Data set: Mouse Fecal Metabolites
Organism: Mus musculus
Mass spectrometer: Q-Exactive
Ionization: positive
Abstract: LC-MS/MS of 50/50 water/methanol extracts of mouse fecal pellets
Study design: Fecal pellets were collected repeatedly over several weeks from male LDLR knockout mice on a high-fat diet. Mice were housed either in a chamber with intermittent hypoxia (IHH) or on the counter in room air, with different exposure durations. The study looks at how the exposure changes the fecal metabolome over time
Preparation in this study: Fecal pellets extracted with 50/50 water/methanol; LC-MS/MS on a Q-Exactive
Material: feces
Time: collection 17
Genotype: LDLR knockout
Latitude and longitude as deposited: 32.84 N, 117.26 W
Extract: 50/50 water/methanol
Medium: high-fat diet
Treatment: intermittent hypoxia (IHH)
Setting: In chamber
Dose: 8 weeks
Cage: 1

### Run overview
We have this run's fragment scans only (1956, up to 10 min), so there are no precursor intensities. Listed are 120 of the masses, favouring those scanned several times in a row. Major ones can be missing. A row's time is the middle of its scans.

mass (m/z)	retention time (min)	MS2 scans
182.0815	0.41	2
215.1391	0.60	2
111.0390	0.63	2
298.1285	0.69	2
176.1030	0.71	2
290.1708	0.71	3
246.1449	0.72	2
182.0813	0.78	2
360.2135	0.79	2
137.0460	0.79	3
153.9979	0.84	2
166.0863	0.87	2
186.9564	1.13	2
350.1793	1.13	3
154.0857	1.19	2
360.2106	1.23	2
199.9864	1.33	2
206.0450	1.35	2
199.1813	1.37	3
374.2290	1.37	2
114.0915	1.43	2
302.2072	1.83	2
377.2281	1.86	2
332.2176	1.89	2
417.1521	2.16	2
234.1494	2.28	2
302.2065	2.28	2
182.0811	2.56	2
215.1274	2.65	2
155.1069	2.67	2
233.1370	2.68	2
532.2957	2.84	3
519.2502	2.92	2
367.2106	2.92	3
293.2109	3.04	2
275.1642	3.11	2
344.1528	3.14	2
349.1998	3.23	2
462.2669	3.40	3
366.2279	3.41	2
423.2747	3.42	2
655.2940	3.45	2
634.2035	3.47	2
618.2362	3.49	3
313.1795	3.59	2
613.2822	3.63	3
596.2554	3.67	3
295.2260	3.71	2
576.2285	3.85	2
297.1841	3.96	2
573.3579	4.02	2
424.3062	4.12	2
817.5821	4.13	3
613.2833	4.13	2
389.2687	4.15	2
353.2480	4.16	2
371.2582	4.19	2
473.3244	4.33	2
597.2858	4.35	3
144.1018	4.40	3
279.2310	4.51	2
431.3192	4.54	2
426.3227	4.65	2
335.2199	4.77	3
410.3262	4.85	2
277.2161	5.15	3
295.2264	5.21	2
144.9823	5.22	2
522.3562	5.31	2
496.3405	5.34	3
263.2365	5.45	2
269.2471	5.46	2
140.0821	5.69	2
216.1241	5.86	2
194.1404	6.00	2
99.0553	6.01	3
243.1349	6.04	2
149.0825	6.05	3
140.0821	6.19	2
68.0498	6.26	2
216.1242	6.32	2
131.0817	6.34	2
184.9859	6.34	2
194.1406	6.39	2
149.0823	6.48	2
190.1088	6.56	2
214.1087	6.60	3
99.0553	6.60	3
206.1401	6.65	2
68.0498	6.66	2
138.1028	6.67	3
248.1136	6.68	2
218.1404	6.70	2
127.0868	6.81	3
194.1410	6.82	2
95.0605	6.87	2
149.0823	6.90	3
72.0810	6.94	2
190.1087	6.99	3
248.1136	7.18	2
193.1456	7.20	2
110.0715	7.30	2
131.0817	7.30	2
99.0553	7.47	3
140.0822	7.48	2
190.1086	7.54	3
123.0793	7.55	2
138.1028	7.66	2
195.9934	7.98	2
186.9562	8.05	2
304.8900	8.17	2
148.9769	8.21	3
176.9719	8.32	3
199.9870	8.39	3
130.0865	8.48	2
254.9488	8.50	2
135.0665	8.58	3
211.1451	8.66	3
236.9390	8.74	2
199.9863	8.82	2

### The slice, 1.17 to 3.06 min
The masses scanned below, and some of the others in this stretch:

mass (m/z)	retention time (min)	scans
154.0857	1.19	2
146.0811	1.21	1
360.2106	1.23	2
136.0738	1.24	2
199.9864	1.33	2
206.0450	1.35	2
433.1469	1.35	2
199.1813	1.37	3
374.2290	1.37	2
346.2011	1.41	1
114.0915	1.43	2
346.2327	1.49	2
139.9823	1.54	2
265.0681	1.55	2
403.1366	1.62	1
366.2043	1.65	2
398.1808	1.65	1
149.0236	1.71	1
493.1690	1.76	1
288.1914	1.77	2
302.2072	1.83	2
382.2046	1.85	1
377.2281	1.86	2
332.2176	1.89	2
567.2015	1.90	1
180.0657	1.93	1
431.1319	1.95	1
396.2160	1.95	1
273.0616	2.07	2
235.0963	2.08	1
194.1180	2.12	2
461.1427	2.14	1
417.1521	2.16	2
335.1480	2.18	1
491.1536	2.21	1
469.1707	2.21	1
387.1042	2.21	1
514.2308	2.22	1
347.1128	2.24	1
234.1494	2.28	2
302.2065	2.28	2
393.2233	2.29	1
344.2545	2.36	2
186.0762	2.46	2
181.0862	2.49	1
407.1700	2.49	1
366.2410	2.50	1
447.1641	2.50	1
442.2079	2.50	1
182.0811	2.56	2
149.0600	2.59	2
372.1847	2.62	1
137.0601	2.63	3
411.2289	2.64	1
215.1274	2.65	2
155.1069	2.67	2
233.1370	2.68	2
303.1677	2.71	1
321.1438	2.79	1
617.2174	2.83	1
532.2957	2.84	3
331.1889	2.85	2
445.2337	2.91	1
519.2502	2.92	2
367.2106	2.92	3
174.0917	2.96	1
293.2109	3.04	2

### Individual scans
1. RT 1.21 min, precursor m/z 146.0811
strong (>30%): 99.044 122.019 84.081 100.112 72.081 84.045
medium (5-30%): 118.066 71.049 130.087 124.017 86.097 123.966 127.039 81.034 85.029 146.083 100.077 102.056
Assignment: Ion formula C6H12NO3+; adduct and structure open. This scan alone may not settle the call.

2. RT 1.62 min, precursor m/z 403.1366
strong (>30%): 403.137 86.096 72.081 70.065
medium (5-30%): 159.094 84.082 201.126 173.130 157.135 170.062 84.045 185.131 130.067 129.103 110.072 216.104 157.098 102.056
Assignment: By mass alone: 102.056 C4H8NO2+, 86.096 C5H12N+, 84.082 C5H10N+, 84.045 C4H6NO+, 72.081 C4H10N+, 70.065 C4H8N+.

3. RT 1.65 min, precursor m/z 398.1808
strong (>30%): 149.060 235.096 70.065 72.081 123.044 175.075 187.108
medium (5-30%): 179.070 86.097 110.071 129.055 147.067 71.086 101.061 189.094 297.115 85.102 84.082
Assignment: By mass alone: 129.055 C6H9O3+, 86.097 C5H12N+, 85.102 C6H13+, 84.082 C5H10N+, 72.081 C4H10N+, 71.086 C5H11+, 70.065 C4H8N+.

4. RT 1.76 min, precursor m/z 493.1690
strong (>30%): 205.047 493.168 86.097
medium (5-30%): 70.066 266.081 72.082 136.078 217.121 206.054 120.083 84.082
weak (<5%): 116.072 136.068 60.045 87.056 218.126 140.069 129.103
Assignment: By mass alone: 86.097 C5H12N+, 84.082 C5H10N+, 72.082 C4H10N+, 70.066 C4H8N+.

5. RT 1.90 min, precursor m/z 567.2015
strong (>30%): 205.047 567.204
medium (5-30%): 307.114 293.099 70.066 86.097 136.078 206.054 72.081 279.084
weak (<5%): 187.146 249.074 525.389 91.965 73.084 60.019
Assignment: By mass alone: 86.097 C5H12N+, 72.081 C4H10N+, 70.066 C4H8N+.

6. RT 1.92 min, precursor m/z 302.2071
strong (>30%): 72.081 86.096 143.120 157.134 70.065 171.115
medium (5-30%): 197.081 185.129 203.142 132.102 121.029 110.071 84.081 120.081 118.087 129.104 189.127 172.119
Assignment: Likely formula C14H27N3O4 ([M+H]+, ion C14H28N3O4+). (p = 0.96).
Fragment ions:
  203.142 C12H17N3+•
  189.127 C13H17O+
  185.129 C9H17N2O2+
  157.134 C8H17N2O+
  132.102 C6H14NO2+
  121.029 C7H5O2+
  120.081 C8H10N+
  118.087 C5H12NO2+
  110.071 C5H8N3+
  86.096 C5H12N+
  84.081 C5H10N+
  72.081 C4H10N+
  70.065 C4H8N+

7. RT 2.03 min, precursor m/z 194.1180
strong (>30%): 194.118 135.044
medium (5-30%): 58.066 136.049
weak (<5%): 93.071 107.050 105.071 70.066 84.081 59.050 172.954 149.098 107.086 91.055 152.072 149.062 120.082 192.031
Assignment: Ion formula C11H16NO2+; adduct and structure open. (p = 1.00).
Fragment ions:
  194.118 C11H16NO2+ precursor
  135.044 C8H7O2+ loss of C3H9N
  93.071 C7H9+
  58.066 C3H8N+

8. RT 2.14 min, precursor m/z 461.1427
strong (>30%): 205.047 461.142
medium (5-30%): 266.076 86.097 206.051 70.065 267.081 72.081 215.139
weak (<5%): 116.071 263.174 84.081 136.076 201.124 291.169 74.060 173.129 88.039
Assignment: By mass alone: 86.097 C5H12N+, 72.081 C4H10N+, 70.065 C4H8N+.

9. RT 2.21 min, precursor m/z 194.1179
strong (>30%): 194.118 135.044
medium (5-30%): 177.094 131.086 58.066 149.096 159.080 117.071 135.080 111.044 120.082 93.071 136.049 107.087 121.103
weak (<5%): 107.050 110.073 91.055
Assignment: Ion formula C11H16NO2+; adduct and structure open. (p = 0.98).
Fragment ions:
  194.118 C11H16NO2+ precursor
  159.080 C11H11O+ loss of H2O + NH3
  149.096 C10H13O+ loss of CH3NO
  135.080 C9H11O+ loss of C2H5NO
  135.044 C8H7O2+ loss of C3H9N
  131.086 C10H11+ loss of CH5NO2
  111.044 C6H7O2+ loss of C5H9N
  93.071 C7H9+
  91.055 C7H7+
  58.066 C3H8N+

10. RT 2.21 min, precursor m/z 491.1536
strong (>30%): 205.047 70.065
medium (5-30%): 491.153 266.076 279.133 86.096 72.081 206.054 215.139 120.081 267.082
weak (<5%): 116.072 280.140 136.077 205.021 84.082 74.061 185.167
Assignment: By mass alone: 120.081 C8H10N+, 86.096 C5H12N+, 72.081 C4H10N+, 70.065 C4H8N+.

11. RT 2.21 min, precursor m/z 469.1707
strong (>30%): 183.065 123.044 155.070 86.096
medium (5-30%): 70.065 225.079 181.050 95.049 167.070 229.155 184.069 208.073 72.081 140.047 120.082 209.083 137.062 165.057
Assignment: By mass alone: 86.096 C5H12N+, 72.081 C4H10N+, 70.065 C4H8N+.

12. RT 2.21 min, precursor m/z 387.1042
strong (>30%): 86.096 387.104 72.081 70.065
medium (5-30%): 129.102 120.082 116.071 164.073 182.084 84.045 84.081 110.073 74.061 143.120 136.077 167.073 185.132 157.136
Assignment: By mass alone: 116.071 C5H10NO2+, 86.096 C5H12N+, 84.081 C5H10N+, 84.045 C4H6NO+, 74.061 C3H8NO+, 72.081 C4H10N+, 70.065 C4H8N+.

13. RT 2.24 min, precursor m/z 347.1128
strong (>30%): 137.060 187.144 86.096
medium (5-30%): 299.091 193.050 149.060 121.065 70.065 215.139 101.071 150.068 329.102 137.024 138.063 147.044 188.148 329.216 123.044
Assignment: Losses from the precursor: H2O to 329.102. By mass alone: 101.071 C4H9N2O+, 86.096 C5H12N+, 70.065 C4H8N+.

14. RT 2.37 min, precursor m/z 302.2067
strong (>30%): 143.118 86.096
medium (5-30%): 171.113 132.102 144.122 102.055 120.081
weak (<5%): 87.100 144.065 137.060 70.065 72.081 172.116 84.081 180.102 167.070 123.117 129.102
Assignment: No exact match. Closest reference: Gly-Ile, CCC(C)C(NC(=O)CN)C(=O)O ([M+H]+ 189.1234), shifted by +113.0841 (+C6H11NO). (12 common, 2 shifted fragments) Formula C14H27N3O4, [M+H]+. The formula is firmer than the structure.
Fragment ions:
  171.113 C8H15N2O2+
  144.065 C6H10NO3+
  143.118 C7H15N2O+
  132.102 C6H14NO2+
  129.102 C6H13N2O+
  120.081 C8H10N+
  102.055 C4H8NO2+
  86.096 C5H12N+
  84.081 C5H10N+
  72.081 C4H10N+
  70.065 C4H8N+

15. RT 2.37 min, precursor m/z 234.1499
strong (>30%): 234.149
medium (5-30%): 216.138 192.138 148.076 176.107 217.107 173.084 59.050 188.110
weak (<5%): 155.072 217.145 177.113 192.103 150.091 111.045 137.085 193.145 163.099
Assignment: Ion formula C14H20NO2+; adduct and structure open. (p = 0.97).
Fragment ions:
  234.149 C14H20NO2+ precursor
  216.138 C14H18NO+ loss of H2O
  192.138 C12H18NO+ loss of C2H2O
  192.103 C11H14NO2+ loss of C3H6
  176.107 C11H14NO+ loss of C3H6O
  173.084 C11H11NO+•
  163.099 C10H13NO+•
  155.072 C11H9N+•
  150.091 C9H12NO+ loss of C5H8O
  148.076 C9H10NO+ loss of C5H10O
  59.050 C3H7O+

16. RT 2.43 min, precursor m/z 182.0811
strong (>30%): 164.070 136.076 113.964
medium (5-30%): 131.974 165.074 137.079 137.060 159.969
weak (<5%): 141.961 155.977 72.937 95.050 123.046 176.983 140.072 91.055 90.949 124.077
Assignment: Likely formula C9H11NO3 ([M+H]+, ion C9H12NO3+). (p = 0.90).
Fragment ions:
  164.070 C9H10NO2+ loss of H2O
  137.060 C8H9O2+ loss of CH3NO
  136.076 C8H10NO+ loss of CH2O2

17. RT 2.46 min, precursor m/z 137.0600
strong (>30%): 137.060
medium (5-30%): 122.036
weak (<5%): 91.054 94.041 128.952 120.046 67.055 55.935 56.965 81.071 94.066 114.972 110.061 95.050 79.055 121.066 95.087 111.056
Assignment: Ion formula C8H9O2+; adduct and structure open. (p = 0.98).
Fragment ions:
  137.060 C8H9O2+ precursor
  122.036 C7H6O2+•
  95.050 C6H7O+ loss of C2H2O
  94.041 C6H6O+•
  91.054 C7H7+ loss of CH2O2
  81.071 C6H9+ loss of C2O2
  79.055 C6H7+ loss of C2H2O2
  67.055 C5H7+ loss of C3H2O2

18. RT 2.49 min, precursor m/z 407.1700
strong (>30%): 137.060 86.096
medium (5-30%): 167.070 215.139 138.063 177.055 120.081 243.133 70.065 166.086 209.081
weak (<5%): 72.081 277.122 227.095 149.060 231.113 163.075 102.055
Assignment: By mass alone: 120.081 C8H10N+, 86.096 C5H12N+, 70.065 C4H8N+.

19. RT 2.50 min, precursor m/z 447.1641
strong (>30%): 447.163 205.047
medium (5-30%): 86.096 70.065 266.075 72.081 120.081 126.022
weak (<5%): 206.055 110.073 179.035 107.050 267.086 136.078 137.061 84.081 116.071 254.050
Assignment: By mass alone: 120.081 C8H10N+, 86.096 C5H12N+, 72.081 C4H10N+, 70.065 C4H8N+.

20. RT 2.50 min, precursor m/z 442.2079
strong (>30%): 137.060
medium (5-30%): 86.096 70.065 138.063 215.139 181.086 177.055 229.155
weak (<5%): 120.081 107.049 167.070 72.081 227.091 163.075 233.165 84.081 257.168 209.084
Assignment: Likely formula C21H28O9 ([M+NH4]+, ion C21H32NO9+). (p = 0.78).
Fragment ions:
  181.086 C10H13O3+
  177.055 C10H9O3+
  137.060 C8H9O2+
  107.049 C7H7O+

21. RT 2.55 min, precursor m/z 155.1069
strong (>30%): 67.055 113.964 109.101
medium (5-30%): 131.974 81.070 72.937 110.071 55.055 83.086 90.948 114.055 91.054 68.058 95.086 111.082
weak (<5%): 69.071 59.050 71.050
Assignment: Ion formula C9H15O2+; adduct and structure open. Possibly formed in the source. (p = 1.00).
Fragment ions:
  109.101 C8H13+ loss of CH2O2
  95.086 C7H11+ loss of C2H4O2
  91.054 C7H7+
  83.086 C6H11+ loss of C3H4O2
  81.070 C6H9+ loss of C3H6O2
  71.050 C4H7O+ loss of C5H8O
  69.071 C5H9+ loss of C4H6O2
  67.055 C5H7+ loss of C4H8O2
  59.050 C3H7O+ loss of C6H8O
  55.055 C4H7+

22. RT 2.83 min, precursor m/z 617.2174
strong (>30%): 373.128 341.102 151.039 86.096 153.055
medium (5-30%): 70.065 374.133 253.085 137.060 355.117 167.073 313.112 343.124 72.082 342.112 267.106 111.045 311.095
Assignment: By mass alone: 153.055 C8H9O3+, 111.045 C6H7O2+, 86.096 C5H12N+, 72.082 C4H10N+, 70.065 C4H8N+.

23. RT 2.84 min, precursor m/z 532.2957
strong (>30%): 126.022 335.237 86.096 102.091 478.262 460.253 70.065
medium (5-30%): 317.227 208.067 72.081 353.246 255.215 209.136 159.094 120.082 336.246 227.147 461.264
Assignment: Likely formula C26H45NO8S ([M+H]+, ion C26H46NO8S+). (p = 0.91). Likely class: Steroids and steroid derivatives.
Structure candidates for C26H45NO8S [M+H]+, most likely first:
  4% CC(CCC(=O)NCCS(=O)(=O)O)C1CCC2(O)C3C(O)CC4CC(O)CC(O)C4(C)C3CCC12C
  3% CC(CCC(=O)NCCS(=O)(=O)O)C1CCC2C3C(O)C(O)C4CC(O)CCC4(C)C3CC(O)C12C (in silico)
  3% CC(CCC(=O)NCCS(=O)(=O)O)C1C(O)CC2C3C(O)C(O)C4CC(O)CCC4(C)C3CCC21C (in silico)
  90% none of these
Fragment ions:
  478.262 C26H40NO5S+ loss of 3 H2O
  460.253 C26H38NO4S+
  353.246 C24H33O2+
  335.237 C24H31O+
  317.227 C24H29+
  255.215 C16H31S+
  227.147 C13H23OS+
  209.136 C13H21S+
  126.022 C2H8NO3S+
  102.091 C5H12NO+
  86.096 C5H12N+
  72.081 C4H10N+
  70.065 C4H8N+

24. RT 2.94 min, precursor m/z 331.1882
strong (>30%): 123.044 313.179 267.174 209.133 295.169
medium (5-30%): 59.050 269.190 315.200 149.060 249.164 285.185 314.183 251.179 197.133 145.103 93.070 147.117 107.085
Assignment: Losses from the precursor: H2O to 313.179. By mass alone: 147.117 C11H15+, 107.085 C8H11+, 93.070 C7H9+, 59.050 C3H7O+.

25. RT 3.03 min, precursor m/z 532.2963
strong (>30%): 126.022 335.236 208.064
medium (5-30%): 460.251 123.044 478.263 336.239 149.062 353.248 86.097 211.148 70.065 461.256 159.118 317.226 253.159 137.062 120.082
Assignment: Likely formula C26H45NO8S ([M+H]+, ion C26H46NO8S+). (p = 0.91).
Structure candidates for C26H45NO8S [M+H]+, most likely first:
  4% CC(CCC(=O)NCCS(=O)(=O)O)C1CCC2(O)C3C(O)CC4CC(O)CC(O)C4(C)C3CCC12C
  3% CC(CCC(=O)NCCS(=O)(=O)O)C1CCC2C3C(O)C(O)C4CC(O)CCC4(C)C3CC(O)C12C (in silico)
  3% CC(CCC(=O)NCCS(=O)(=O)O)C1C(O)CC2C3C(O)C(O)C4CC(O)CCC4(C)C3CCC21C (in silico)
  90% none of these
Fragment ions:
  478.263 C26H40NO5S+ loss of 3 H2O
  460.251 C26H38NO4S+
  353.248 C24H33O2+
  335.236 C24H31O+
  317.226 C24H29+
  253.159 C18H21O+
  211.148 C16H19+
  208.064 C7H14NO4S+
  159.118 C12H15+
  126.022 C2H8NO3S+
  123.044 C7H7O2+
  86.097 C5H12N+
  70.065 C4H8N+

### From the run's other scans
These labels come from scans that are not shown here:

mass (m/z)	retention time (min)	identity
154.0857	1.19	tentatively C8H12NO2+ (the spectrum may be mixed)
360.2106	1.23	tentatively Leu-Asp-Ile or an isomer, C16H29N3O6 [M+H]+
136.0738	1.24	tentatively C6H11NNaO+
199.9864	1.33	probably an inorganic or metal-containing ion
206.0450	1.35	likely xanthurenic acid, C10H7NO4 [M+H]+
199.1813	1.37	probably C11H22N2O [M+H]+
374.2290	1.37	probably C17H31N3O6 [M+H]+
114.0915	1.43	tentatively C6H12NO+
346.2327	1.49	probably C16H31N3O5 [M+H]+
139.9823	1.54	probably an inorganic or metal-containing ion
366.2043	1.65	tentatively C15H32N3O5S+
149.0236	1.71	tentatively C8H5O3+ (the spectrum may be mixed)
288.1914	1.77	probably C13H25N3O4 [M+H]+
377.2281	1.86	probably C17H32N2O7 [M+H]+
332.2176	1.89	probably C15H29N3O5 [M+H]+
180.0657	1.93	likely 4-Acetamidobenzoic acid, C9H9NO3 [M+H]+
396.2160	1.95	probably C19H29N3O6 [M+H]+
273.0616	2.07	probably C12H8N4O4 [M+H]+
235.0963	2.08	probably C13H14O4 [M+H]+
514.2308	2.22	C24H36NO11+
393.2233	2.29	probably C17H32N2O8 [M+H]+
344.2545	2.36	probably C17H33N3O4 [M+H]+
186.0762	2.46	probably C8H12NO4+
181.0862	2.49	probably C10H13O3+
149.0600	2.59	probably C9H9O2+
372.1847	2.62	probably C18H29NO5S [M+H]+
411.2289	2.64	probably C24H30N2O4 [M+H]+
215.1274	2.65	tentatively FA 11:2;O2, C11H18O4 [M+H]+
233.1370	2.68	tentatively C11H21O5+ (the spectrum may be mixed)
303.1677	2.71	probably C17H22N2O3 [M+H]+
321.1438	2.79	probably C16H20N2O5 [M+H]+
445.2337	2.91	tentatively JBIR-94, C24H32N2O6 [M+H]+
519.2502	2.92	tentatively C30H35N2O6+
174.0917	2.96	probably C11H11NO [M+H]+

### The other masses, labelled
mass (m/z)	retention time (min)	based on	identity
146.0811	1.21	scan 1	probably C6H12NO3+
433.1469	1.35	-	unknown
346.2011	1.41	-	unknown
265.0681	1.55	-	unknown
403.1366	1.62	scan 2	unknown
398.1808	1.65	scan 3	unknown
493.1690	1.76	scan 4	unknown
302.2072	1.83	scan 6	probably C14H27N3O4 [M+H]+
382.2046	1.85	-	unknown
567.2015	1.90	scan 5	unknown
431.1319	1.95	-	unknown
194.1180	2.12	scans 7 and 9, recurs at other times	C11H16NO2+ (perhaps background, or a peak's tail)
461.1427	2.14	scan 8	unknown
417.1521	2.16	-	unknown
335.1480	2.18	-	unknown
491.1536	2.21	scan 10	unknown
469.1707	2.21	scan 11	unknown
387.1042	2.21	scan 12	unknown
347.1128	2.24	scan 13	unknown
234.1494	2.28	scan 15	C14H20NO2+
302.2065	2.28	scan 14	probably C14H27N3O4 [M+H]+
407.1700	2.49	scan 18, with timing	probably [M+H-H2O]+ of the molecule that gives 442.2079 (C21H28O9)
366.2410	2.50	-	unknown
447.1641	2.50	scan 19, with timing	probably [M+Na]+ of the molecule that gives 442.2079 (C21H28O9)
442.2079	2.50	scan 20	probably C21H28O9 [M+NH4]+
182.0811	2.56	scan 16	probably C9H11NO3 [M+H]+
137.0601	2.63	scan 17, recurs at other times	C8H9O2+ (perhaps background, or a peak's tail)
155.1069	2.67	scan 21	C9H15O2+
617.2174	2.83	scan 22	unknown
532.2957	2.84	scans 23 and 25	probably C26H45NO8S [M+H]+
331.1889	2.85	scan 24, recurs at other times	unknown (perhaps background, or a peak's tail)
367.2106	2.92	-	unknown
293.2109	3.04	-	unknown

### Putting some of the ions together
- At 2.50 min, 3 masses probably come from one molecule, C21H28O9: 442.2079 [M+NH4]+, 447.1641 [M+Na]+ and 407.1700 [M+H-H2O]+.